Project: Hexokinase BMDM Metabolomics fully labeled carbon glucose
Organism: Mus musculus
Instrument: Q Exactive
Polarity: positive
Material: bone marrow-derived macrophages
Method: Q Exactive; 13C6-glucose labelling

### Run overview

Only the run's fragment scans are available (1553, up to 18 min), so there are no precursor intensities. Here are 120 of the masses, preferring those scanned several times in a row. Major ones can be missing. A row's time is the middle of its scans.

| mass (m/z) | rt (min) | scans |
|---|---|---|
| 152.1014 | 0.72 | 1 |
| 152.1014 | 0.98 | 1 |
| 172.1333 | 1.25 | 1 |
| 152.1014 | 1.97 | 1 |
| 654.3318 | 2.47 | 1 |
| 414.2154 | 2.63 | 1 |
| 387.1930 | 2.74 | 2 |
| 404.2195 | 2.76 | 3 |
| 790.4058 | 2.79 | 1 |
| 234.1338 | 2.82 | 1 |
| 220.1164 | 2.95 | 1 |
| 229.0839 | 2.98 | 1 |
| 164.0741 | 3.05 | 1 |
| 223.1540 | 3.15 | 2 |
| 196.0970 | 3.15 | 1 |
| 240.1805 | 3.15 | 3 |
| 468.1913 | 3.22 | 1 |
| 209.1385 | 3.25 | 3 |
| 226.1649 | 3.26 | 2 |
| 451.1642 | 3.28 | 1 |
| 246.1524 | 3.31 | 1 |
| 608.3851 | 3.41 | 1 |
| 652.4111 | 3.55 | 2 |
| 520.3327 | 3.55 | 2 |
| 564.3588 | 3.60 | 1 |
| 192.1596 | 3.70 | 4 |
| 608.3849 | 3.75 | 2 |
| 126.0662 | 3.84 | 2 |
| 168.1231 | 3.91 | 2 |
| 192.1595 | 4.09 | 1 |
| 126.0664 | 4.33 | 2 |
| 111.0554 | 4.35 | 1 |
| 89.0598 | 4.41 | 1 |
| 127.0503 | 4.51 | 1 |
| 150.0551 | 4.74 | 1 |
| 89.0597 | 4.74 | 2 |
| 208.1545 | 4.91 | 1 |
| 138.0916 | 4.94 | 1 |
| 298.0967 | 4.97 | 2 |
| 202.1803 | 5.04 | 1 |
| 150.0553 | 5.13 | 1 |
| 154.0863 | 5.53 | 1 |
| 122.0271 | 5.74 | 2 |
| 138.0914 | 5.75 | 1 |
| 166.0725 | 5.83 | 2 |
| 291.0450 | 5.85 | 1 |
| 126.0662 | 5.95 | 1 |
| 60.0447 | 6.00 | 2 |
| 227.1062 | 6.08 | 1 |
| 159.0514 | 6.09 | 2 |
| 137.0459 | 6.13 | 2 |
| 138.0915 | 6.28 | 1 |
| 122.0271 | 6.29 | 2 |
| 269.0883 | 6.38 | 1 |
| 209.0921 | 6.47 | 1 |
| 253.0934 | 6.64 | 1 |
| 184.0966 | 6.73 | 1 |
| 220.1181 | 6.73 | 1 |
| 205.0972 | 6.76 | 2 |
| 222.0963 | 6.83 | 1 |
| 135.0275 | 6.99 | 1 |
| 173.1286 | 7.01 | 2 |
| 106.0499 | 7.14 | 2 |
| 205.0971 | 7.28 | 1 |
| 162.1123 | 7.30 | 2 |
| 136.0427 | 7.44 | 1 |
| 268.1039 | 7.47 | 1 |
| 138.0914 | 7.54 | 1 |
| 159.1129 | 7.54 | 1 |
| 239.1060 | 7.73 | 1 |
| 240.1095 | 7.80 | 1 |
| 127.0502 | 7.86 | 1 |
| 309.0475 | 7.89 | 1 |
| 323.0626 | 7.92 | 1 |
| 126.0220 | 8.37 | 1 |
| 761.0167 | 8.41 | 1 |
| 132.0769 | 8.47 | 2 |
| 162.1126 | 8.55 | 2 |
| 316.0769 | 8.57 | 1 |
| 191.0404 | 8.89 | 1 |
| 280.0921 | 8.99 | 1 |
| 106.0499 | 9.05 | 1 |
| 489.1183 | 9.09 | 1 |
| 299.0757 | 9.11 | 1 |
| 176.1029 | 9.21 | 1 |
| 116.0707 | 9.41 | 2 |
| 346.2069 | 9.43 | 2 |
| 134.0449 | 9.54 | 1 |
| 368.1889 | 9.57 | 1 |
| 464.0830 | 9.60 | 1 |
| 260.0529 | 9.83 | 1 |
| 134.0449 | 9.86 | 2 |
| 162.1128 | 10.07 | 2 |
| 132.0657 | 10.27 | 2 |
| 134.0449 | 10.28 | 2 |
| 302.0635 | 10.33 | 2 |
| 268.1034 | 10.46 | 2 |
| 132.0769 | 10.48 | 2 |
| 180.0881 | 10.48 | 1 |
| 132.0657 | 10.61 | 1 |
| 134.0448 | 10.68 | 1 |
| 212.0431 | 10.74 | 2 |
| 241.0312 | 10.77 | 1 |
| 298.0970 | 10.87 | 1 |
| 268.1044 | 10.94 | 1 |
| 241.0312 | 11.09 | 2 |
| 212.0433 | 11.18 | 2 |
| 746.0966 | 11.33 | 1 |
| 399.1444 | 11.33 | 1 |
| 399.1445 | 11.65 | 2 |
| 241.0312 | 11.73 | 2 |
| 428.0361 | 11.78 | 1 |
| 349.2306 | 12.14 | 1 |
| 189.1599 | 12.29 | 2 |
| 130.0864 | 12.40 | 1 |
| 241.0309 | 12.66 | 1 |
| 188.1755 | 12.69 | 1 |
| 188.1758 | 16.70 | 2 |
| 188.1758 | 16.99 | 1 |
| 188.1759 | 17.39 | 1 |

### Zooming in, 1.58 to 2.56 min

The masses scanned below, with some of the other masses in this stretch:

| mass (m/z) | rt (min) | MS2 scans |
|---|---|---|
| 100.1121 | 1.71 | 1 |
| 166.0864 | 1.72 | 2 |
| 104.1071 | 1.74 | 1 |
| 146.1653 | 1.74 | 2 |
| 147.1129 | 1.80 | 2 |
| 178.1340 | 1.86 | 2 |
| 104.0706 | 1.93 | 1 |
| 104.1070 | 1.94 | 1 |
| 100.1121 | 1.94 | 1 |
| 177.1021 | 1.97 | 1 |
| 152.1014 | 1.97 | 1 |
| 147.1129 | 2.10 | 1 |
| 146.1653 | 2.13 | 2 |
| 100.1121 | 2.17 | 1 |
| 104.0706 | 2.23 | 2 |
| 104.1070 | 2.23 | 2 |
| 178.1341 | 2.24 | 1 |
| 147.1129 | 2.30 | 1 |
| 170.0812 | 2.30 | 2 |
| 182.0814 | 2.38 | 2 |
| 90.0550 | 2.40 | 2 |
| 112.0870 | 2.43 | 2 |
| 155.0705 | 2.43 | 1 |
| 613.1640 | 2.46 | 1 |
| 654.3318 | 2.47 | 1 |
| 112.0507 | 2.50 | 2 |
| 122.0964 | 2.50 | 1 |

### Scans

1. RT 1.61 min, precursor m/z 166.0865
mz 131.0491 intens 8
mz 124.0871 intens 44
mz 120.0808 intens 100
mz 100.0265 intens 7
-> C9H12NO2+; most likely C9H11NO2 as [M+H]+. No structure assigned. Confidence 0.98.
Chance of each structure for C9H11NO2 [M+H]+:
  Phenylalanine, NC(Cc1ccccc1)C(=O)O 0.34
  something else 0.66

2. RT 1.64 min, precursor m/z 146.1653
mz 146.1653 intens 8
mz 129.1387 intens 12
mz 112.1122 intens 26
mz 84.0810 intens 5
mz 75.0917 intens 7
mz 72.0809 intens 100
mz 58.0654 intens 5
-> spermidine, C7H19N3, [M+H]+, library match (level 2). SMILES NCCCCNCCCN

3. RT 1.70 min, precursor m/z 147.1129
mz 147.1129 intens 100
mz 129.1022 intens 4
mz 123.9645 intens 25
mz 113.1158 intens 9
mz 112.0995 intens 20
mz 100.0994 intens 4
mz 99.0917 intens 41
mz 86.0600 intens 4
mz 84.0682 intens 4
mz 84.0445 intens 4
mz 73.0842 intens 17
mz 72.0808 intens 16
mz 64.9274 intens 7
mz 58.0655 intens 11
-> Ion formula C6H15N2O2+; adduct and structure open. Confidence 1.00.

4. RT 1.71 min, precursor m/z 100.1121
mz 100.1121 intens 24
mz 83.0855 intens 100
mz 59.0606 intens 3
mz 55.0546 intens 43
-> Ion formula C6H14N+; adduct and structure open. Confidence 1.00. Likely class: Organonitrogen compounds.

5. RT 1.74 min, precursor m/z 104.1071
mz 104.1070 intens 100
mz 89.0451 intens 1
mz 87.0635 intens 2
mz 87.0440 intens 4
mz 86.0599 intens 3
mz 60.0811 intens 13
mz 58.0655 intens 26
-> Ion formula C5H14NO+; adduct and structure open. Confidence 1.00. Likely class: Organonitrogen compounds.

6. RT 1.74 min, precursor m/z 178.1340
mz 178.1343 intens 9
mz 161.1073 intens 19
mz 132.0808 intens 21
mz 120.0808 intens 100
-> Neutral formula C10H15N3 ([M+H]+); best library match N-(3-(aminomethyl)benzyl)acetamidine, SMILES CC(N)=NCc1cccc(CN)c1.

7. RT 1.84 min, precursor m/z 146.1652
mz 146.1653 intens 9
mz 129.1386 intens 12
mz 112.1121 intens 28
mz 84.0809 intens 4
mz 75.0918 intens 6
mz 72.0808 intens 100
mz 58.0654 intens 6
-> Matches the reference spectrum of spermidine. Formula C7H19N3, ion [M+H]+, structure NCCCCNCCCN. Compound class: Organic nitrogen compounds > Organonitrogen compounds.

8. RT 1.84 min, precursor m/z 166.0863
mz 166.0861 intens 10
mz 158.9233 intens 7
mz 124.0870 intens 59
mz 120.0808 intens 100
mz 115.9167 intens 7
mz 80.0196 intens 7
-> C9H12NO2+; most likely C9H11NO2 as [M+H]+. No structure assigned. Confidence 0.98.
Chance of each structure for C9H11NO2 [M+H]+:
  Phenylalanine, NC(Cc1ccccc1)C(=O)O 0.27
  something else 0.73

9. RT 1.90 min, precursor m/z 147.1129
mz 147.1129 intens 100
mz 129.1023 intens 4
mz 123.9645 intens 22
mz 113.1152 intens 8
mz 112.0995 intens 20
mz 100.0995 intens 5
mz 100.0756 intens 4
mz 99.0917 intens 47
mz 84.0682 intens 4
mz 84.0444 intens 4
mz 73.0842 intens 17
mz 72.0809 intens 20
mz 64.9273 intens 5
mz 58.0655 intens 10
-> Ion formula C6H15N2O2+; adduct and structure open. Confidence 1.00.

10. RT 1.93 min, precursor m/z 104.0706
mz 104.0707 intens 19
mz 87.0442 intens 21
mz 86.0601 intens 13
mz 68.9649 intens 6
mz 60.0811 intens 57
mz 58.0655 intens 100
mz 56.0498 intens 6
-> C4H10NO2+; most likely C4H9NO2 as [M+H]+. No structure assigned. Confidence 0.87.

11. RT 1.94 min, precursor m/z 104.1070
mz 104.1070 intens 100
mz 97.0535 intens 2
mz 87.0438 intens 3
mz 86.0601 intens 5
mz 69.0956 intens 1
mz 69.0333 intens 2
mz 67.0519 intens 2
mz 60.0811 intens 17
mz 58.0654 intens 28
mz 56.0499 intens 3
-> Ion formula C5H14NO+; adduct and structure open. Confidence 1.00. Likely class: Organonitrogen compounds.

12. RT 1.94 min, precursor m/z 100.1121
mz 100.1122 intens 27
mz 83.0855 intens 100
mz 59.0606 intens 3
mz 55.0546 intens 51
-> Ion formula C6H14N+; adduct and structure open. Confidence 1.00. Likely class: Organonitrogen compounds.

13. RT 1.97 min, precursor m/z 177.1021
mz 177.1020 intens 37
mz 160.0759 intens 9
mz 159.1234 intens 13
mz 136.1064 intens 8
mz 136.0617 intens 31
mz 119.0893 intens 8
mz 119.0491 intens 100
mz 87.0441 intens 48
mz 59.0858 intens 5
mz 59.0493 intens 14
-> Ion formula C10H13N2O+; adduct and structure open. Confidence 0.99.

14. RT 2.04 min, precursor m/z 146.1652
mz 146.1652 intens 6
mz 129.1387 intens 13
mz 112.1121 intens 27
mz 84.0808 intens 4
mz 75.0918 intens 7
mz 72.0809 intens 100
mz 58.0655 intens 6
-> [M+H]+, C7H19N3, NCCCCNCCCN, spermidine [level 2]

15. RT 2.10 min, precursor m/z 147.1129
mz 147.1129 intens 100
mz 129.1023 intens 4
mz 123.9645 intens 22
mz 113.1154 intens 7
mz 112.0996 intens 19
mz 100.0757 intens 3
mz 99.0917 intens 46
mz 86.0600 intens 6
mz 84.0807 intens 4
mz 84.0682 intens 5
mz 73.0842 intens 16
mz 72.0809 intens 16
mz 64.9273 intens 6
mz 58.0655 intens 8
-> Ion formula C6H15N2O2+; adduct and structure open. Confidence 1.00.

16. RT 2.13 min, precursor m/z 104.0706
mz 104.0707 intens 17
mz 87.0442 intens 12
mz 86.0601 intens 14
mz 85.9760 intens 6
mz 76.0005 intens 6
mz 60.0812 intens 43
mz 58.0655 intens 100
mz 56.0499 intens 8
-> C4H10NO2+; most likely C4H9NO2 as [M+H]+. No structure assigned. Confidence 0.87.

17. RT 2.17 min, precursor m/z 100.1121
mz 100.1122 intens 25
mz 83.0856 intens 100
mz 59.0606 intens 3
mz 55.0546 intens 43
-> Ion formula C6H14N+; adduct and structure open. Confidence 1.00. Likely class: Organonitrogen compounds.

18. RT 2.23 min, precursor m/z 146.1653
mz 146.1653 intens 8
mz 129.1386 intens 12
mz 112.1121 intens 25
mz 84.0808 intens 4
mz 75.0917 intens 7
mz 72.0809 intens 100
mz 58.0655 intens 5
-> Level 2: spermidine | C7H19N3 | [M+H]+ | C(N)CCCNCCCN Isomers are not excluded.

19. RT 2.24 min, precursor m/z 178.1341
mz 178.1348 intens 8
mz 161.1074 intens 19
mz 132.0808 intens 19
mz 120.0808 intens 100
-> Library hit: N-(3-(aminomethyl)benzyl)acetamidine; C10H15N3; [M+H]+; CC(N)=NCc1cccc(CN)c1. No standard was run, so an isomer is possible.

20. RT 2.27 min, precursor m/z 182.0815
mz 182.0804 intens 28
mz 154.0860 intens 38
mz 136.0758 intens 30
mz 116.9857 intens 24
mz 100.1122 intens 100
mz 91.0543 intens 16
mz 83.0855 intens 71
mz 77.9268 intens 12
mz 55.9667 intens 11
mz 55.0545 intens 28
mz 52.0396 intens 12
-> Ion formula C9H12NO3+; adduct and structure open. Confidence 1.00.
Chance of each structure for C9H11NO3 [M+H]+:
  Tyrosine, NC(Cc1ccc(O)cc1)C(=O)O 0.13
  CC12C(=O)N=C(O)C1C1CCC2O1 0.05
  something else 0.82

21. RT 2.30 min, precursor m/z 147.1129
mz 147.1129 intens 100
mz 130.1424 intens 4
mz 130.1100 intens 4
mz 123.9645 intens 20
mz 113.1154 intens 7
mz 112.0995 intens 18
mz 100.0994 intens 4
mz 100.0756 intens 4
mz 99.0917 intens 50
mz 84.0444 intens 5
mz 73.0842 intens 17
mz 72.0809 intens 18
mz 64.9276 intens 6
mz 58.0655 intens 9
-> Ion formula C6H15N2O2+; adduct and structure open. Confidence 1.00.

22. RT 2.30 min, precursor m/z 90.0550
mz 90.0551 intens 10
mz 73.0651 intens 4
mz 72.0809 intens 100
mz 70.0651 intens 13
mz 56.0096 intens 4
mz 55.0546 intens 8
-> Ion formula C3H8NO2+; adduct and structure open. Some main peaks are unassigned, so the spectrum may be mixed.

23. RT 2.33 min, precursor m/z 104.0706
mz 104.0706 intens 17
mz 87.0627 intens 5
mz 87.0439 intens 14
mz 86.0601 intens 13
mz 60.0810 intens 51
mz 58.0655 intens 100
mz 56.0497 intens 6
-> C4H10NO2+; most likely C4H9NO2 as [M+H]+. No structure assigned. Confidence 0.88.

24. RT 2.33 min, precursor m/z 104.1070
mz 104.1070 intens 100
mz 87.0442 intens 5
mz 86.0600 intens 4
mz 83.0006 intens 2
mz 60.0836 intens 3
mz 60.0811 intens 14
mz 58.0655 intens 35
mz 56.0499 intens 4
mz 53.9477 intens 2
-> Ion formula C5H14NO+; adduct and structure open. Confidence 1.00.

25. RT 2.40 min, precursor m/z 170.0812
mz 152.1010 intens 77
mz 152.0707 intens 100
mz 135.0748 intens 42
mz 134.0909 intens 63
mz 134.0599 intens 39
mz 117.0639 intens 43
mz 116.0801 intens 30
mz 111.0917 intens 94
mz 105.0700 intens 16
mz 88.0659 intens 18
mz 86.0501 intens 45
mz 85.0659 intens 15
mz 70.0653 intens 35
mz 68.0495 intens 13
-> C8H12NO3+; most likely C8H11NO3 as [M+H]+. No structure assigned. Some main peaks are unassigned, so the spectrum may be mixed.

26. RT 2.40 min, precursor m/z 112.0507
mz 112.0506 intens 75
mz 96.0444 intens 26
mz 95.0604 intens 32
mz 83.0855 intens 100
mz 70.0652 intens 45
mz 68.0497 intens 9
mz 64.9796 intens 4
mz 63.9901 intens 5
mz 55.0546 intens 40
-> C4H6N3O+; most likely C4H5N3O as [M+H]+. No structure assigned.

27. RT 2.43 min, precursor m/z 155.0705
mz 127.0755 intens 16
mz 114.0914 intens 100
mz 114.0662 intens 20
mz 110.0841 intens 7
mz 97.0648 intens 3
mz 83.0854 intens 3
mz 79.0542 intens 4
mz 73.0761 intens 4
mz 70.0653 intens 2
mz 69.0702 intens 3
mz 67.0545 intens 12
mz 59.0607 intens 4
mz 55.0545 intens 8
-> Best ion formula, uncertain: C8H11O3+. This spectrum alone may not be enough to confirm it. Some main peaks are unassigned, so the spectrum may be mixed.

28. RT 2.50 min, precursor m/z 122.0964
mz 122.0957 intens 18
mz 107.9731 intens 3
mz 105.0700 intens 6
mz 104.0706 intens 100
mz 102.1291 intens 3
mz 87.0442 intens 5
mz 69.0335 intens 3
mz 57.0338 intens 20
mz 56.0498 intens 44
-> Ion formula C8H12N+; adduct and structure open.

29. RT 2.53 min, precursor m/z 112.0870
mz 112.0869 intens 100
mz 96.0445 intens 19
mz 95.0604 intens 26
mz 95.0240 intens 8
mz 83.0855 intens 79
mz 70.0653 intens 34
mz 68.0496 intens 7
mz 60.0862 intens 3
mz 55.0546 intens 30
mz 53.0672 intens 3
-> C5H10N3+; most likely C5H9N3 as [M+H]+. No structure assigned.

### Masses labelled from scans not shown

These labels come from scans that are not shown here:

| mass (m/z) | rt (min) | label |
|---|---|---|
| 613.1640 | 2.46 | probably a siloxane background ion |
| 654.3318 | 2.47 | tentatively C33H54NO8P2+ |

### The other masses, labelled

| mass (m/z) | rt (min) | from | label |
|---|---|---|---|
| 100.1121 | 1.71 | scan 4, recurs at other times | C6H14N+ (perhaps background, or a peak's tail) |
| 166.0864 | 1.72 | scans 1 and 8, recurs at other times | probably C9H11NO2 [M+H]+ (perhaps background, or a peak's tail) |
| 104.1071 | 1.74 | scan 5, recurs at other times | C5H14NO+ (perhaps background, or a peak's tail) |
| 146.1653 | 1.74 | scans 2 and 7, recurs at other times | putatively spermidine, C7H19N3 [M+H]+ (perhaps background, or a peak's tail) |
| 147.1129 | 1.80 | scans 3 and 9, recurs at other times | C6H15N2O2+ (perhaps background, or a peak's tail) |
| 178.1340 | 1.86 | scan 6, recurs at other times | putatively N-(3-(aminomethyl)benzyl)acetamidine, C10H15N3 [M+H]+ (perhaps background, or a peak's tail) |
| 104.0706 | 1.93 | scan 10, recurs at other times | probably C4H9NO2 [M+H]+ (perhaps background, or a peak's tail) |
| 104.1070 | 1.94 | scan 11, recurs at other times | C5H14NO+ (perhaps background, or a peak's tail) |
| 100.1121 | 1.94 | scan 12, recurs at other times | C6H14N+ (perhaps background, or a peak's tail) |
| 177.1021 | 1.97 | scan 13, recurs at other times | C10H13N2O+ (perhaps background, or a peak's tail) |
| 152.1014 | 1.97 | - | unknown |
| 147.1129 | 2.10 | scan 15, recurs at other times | C6H15N2O2+ (perhaps background, or a peak's tail) |
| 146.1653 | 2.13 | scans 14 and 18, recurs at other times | putatively spermidine, C7H19N3 [M+H]+ (perhaps background, or a peak's tail) |
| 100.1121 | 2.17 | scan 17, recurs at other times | C6H14N+ (perhaps background, or a peak's tail) |
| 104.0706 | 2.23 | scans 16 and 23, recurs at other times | probably C4H9NO2 [M+H]+ (perhaps background, or a peak's tail) |
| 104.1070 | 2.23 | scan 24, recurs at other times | C5H14NO+ (perhaps background, or a peak's tail) |
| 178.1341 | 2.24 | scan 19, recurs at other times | putatively N-(3-(aminomethyl)benzyl)acetamidine, C10H15N3 [M+H]+ (perhaps background, or a peak's tail) |
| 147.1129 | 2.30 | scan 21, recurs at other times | C6H15N2O2+ (perhaps background, or a peak's tail) |
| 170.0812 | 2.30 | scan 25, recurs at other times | probably C8H11NO3 [M+H]+ (the spectrum may be mixed) (perhaps background, or a peak's tail) |
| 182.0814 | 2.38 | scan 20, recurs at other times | C9H12NO3+ (perhaps background, or a peak's tail) |
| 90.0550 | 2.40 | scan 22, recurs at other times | probably C3H8NO2+ (the spectrum may be mixed) (perhaps background, or a peak's tail) |
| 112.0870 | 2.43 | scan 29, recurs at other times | probably C5H9N3 [M+H]+ (perhaps background, or a peak's tail) |
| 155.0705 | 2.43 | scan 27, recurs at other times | tentatively C8H11O3+ (the spectrum may be mixed) (perhaps background, or a peak's tail) |
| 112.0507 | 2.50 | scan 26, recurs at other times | probably C4H5N3O [M+H]+ (perhaps background, or a peak's tail) |
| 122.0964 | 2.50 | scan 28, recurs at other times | probably C8H12N+ (perhaps background, or a peak's tail) |